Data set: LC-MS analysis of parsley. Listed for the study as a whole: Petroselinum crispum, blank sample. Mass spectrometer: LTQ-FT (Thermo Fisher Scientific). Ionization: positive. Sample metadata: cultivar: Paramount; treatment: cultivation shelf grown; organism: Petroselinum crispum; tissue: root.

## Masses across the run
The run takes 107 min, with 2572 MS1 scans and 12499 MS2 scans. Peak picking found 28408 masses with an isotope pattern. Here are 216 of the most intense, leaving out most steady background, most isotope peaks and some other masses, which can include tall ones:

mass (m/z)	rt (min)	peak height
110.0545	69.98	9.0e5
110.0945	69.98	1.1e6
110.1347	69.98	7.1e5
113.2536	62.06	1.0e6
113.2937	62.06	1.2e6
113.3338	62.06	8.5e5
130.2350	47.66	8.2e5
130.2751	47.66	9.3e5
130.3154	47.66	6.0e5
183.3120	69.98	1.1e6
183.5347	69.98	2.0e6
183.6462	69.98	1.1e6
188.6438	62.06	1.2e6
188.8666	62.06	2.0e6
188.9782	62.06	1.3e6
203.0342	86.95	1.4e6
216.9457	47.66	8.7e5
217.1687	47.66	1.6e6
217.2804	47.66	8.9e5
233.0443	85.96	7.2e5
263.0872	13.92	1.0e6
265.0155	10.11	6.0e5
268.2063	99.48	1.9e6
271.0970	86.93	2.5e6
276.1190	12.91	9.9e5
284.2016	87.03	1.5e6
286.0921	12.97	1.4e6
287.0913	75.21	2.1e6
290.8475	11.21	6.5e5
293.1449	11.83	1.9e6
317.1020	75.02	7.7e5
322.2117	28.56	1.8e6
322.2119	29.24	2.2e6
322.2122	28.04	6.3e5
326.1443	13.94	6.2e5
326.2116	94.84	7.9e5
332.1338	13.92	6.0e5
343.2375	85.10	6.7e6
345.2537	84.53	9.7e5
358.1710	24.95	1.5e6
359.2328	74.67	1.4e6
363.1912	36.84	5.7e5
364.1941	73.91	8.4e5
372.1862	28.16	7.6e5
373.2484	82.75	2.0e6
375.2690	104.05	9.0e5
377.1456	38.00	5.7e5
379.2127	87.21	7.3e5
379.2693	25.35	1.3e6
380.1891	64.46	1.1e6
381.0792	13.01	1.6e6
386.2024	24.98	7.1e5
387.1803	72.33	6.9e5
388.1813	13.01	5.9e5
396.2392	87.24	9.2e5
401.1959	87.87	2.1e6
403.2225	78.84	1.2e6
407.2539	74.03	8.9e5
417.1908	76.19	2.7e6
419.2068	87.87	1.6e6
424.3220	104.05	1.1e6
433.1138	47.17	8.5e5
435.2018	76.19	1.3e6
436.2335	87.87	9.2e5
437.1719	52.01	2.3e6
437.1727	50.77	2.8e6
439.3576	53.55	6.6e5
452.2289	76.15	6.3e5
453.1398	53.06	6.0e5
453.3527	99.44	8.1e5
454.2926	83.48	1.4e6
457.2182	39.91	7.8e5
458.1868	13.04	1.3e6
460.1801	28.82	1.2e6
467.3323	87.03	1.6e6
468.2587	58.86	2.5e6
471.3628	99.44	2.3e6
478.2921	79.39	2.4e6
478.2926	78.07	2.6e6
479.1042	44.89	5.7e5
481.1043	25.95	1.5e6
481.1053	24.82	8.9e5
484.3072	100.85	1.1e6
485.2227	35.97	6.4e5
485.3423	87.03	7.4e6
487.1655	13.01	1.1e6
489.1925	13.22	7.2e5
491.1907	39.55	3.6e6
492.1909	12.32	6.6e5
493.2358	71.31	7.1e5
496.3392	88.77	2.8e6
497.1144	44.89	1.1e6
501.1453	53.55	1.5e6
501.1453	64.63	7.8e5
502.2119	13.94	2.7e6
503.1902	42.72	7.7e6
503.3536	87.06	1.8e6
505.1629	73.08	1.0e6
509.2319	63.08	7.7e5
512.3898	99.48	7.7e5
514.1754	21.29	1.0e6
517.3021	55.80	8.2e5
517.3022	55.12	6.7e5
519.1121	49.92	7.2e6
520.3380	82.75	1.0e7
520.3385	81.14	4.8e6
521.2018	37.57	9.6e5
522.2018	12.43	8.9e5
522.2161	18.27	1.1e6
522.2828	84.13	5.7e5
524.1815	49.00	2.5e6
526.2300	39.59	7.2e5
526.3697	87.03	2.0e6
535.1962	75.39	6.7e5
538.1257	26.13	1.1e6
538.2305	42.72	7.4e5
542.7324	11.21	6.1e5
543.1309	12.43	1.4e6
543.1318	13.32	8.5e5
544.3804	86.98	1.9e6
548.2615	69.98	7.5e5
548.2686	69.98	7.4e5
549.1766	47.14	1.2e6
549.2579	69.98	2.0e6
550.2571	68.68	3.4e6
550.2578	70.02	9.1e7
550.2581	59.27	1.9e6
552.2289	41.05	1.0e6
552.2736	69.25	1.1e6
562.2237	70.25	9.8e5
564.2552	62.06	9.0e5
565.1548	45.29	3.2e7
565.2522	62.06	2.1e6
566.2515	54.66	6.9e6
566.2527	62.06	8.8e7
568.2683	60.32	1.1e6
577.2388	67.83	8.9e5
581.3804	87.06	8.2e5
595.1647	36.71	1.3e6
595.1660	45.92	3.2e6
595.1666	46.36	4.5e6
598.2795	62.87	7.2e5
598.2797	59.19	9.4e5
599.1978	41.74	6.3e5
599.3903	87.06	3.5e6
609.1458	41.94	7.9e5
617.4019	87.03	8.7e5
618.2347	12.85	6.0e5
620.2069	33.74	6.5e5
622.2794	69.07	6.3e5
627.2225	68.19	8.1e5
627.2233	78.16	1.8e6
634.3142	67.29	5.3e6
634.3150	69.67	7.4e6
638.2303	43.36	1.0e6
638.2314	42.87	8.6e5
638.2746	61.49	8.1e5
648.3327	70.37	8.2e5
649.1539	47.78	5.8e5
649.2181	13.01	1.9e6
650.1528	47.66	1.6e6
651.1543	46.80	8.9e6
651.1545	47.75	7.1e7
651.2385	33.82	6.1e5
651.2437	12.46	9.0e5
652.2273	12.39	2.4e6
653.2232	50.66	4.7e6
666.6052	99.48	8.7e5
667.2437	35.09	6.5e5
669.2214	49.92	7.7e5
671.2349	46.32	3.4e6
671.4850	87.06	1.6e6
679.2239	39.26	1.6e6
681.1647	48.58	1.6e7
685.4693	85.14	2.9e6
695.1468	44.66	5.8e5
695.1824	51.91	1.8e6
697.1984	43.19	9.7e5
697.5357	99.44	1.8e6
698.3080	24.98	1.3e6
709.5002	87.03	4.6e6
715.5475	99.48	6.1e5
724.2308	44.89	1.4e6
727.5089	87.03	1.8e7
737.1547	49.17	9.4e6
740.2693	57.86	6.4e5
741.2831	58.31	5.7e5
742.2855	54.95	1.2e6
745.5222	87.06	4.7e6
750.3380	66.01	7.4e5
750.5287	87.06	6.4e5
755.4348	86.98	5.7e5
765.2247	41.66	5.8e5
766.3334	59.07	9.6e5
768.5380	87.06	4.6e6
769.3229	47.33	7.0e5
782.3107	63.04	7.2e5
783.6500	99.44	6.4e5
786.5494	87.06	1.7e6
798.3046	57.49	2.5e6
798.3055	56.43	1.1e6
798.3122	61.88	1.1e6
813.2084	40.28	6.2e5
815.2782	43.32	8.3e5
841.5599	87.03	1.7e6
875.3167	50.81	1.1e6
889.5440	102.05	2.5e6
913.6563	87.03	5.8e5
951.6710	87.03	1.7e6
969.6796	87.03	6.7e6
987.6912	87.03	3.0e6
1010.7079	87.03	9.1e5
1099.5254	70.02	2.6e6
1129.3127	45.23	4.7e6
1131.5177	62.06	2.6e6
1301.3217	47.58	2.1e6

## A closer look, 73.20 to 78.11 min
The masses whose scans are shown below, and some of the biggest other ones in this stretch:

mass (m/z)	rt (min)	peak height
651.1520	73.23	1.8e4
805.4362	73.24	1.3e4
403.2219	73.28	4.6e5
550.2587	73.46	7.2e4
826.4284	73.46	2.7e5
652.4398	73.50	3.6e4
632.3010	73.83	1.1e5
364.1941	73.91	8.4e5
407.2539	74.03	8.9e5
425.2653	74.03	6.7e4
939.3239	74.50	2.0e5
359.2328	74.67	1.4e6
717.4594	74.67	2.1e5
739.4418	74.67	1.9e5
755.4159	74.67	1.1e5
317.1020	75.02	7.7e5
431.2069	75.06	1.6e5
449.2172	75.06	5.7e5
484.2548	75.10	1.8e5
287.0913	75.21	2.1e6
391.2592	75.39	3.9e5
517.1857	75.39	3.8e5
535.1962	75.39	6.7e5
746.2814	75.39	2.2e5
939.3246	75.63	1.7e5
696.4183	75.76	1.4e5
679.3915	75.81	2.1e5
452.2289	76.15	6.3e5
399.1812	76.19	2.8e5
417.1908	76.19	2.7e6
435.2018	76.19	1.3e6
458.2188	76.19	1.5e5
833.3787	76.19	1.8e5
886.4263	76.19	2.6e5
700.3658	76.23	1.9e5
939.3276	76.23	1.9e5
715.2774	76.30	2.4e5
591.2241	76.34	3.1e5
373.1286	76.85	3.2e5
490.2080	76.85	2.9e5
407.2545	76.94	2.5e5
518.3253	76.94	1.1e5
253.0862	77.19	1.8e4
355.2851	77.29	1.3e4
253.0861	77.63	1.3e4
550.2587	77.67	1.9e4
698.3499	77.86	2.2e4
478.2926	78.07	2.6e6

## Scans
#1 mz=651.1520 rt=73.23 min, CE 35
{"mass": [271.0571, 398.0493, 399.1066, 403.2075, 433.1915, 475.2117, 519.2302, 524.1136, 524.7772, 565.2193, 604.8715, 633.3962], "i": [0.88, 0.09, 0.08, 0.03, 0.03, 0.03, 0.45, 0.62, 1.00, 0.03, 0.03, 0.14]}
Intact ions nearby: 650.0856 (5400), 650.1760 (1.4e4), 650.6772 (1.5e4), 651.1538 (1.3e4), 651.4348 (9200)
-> Tentative composition C27H32NaO17+. Some main peaks are unassigned, so the spectrum may be mixed. The spectrum may be mixed.

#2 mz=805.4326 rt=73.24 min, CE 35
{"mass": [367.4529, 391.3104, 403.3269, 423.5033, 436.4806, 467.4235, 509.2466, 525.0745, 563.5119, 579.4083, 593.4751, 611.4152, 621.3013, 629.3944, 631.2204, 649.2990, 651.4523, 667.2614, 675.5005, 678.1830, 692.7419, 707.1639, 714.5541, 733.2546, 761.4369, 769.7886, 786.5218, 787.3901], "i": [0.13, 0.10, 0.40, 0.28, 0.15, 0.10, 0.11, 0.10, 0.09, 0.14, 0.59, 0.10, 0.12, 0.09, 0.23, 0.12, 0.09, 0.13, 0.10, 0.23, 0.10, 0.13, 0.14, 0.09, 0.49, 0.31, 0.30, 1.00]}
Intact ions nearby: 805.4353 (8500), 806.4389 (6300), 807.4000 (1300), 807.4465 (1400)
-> Tentative composition C41H66NaO14+. Some main peaks are unassigned, so the spectrum may be mixed.

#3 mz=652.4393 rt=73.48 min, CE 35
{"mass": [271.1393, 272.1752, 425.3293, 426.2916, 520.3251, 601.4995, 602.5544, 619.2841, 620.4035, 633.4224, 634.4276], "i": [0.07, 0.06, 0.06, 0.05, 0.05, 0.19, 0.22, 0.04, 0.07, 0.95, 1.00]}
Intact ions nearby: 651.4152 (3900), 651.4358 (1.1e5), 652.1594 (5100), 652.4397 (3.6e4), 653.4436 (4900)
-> Neutral losses: H2O to 634.4276.

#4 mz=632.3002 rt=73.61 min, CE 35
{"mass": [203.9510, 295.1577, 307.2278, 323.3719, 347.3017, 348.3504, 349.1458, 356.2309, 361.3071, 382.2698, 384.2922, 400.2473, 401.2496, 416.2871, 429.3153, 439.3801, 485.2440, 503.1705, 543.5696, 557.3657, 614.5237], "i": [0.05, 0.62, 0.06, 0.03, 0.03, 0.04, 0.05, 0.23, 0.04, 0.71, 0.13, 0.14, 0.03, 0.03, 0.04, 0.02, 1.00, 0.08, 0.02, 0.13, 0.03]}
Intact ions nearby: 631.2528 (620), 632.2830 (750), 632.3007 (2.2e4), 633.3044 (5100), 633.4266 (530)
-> Formula candidates: C32H46N3O8S+ 0.17.

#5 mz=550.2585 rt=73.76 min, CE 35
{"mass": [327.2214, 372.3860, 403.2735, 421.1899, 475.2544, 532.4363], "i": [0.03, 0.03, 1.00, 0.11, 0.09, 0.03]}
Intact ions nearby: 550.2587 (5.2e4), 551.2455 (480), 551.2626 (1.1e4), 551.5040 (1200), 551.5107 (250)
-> Formula candidates: C27H40N3O7S+ 0.11.

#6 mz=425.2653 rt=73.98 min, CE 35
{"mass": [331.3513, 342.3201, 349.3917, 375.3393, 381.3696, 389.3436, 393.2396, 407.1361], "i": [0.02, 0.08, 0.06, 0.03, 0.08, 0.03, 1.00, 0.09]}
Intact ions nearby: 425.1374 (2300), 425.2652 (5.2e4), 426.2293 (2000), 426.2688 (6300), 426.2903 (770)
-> Neutral losses: CH4O to 393.2396. Formula candidates: C20H42O7P+ 0.13.

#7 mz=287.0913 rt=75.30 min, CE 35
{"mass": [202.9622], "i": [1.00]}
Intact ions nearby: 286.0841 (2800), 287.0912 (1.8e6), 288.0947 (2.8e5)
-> Tentative composition C16H15O5+. This scan alone may not settle the call. Some main peaks are unassigned, so the spectrum may be mixed.

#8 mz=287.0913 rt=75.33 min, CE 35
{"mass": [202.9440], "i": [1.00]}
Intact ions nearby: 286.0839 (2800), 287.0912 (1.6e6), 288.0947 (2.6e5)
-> Tentative composition C16H15O5+. This scan alone may not settle the call. Some main peaks are unassigned, so the spectrum may be mixed.

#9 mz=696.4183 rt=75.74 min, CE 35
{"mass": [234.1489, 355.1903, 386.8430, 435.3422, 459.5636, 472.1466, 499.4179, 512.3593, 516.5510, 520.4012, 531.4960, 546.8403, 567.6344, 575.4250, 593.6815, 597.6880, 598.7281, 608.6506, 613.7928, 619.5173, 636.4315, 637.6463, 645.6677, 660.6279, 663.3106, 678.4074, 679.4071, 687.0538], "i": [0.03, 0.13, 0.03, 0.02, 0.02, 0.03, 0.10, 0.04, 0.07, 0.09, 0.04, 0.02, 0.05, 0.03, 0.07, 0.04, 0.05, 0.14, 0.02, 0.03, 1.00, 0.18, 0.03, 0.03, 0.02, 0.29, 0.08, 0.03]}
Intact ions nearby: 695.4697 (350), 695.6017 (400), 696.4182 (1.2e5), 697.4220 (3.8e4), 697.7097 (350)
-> Neutral losses: H2O to 678.4074. Formula candidates: C33H62NO14+ 0.59. If C33H62NO14+: peaks explained: 678.4074 C33H60NO13+, 520.4012 C31H54NO5+, 512.3593 C28H50NO7+, 355.1903 C22H27O4+.

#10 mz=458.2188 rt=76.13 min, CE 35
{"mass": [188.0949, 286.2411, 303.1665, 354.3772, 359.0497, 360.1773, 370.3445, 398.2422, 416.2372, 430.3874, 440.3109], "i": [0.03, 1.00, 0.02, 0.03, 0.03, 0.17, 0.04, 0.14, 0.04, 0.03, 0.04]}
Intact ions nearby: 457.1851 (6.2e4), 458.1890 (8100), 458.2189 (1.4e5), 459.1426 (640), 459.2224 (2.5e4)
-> Formula candidates: C17H38N3O7P2+ 0.27.

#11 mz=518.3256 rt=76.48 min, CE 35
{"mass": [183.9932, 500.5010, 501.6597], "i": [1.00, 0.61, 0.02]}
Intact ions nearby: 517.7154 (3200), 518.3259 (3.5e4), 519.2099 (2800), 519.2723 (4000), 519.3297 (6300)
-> Tentative composition C26H49NO7P+. This scan alone may not settle the call.

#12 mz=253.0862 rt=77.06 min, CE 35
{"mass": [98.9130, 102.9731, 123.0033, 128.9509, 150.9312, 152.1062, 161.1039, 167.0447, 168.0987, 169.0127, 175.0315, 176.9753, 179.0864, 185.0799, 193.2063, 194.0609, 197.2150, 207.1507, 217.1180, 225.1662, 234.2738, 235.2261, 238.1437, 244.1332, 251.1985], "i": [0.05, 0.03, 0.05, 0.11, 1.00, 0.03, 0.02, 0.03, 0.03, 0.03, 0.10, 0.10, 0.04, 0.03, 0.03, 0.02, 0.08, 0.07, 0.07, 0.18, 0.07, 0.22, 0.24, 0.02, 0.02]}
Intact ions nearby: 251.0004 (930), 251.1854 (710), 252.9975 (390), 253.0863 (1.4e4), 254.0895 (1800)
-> Tentative composition C16H13O3+. This scan alone may not settle the call. Some main peaks are unassigned, so the spectrum may be mixed.

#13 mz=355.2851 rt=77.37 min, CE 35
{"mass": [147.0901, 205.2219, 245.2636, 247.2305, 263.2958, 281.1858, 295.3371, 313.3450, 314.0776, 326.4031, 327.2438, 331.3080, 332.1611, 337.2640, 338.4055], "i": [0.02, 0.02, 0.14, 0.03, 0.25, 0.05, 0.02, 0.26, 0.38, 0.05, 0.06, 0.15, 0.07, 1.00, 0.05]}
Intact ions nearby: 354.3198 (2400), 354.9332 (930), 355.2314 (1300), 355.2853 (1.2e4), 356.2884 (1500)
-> Tentative composition C21H39O4+. This scan alone may not settle the call. Some main peaks are unassigned, so the spectrum may be mixed.

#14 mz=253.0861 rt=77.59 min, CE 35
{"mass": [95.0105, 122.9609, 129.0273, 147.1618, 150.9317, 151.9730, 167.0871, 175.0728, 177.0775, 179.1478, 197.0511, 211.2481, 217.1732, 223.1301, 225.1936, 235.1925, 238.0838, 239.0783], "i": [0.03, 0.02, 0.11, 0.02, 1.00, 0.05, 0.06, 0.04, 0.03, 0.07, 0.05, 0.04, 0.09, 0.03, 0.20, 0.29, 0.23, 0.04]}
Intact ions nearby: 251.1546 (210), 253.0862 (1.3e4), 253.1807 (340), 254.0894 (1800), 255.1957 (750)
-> Tentative composition C16H13O3+. This scan alone may not settle the call. Some main peaks are unassigned, so the spectrum may be mixed.

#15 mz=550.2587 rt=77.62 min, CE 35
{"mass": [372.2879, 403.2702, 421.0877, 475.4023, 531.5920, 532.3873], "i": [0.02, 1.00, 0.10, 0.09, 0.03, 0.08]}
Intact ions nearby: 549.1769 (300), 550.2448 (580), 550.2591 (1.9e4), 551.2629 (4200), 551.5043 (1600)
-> Formula candidates: C30H39F3NO3S+ 0.18.

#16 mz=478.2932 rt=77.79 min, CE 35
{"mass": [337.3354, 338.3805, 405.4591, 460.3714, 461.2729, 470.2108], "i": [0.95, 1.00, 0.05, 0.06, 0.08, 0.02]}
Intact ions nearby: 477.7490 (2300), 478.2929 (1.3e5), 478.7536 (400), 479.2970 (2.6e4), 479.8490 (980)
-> Tentative composition C23H45NO7P+. This scan alone may not settle the call. Some main peaks are unassigned, so the spectrum may be mixed.

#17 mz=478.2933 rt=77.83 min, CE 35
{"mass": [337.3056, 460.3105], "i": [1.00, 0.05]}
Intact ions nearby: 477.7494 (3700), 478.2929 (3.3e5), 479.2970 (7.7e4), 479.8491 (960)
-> Tentative composition C23H45NO7P+. This scan alone may not settle the call.

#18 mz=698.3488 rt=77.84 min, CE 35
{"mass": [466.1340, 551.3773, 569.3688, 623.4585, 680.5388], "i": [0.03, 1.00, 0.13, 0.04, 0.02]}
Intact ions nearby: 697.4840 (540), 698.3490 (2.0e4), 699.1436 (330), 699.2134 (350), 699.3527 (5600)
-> Formula candidates: C29H58NNaO14P+ 0.45.

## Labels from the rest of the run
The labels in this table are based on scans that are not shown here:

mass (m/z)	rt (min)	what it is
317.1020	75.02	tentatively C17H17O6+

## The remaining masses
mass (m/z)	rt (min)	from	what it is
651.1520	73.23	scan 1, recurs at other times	tentatively C27H32NaO17+ (the spectrum may be mixed) (perhaps background, or a peak's tail)
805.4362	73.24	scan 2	tentatively C41H66NaO14+ (the spectrum may be mixed)
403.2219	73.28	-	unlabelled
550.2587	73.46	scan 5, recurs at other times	unlabelled (perhaps background, or a peak's tail)
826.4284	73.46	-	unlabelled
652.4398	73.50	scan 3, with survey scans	probably an isotope peak of 651.4360
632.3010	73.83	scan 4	unlabelled
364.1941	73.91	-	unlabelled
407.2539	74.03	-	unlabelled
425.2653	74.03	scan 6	unlabelled
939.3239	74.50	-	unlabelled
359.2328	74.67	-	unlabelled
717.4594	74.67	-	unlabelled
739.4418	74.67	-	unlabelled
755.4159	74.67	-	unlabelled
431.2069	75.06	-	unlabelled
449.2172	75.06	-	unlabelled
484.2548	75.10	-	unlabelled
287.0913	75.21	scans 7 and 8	tentatively C16H15O5+ (the spectrum may be mixed)
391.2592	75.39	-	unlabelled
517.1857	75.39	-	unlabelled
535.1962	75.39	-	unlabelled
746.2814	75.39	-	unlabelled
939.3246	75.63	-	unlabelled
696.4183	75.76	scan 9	unlabelled
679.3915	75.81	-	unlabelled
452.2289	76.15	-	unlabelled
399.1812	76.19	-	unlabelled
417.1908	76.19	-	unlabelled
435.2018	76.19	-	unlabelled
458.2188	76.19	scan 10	unlabelled
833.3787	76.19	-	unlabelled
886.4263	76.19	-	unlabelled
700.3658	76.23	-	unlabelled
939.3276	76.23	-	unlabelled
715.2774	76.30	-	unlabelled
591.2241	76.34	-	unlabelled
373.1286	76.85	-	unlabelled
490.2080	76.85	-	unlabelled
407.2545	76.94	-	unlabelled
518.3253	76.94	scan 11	tentatively C26H49NO7P+
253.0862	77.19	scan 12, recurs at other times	tentatively C16H13O3+ (the spectrum may be mixed) (perhaps background, or a peak's tail)
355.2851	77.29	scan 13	tentatively C21H39O4+ (the spectrum may be mixed)
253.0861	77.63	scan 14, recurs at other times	tentatively C16H13O3+ (the spectrum may be mixed) (perhaps background, or a peak's tail)
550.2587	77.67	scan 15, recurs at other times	unlabelled (perhaps background, or a peak's tail)
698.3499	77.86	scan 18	unlabelled
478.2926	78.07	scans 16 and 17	tentatively C23H45NO7P+ (the spectrum may be mixed)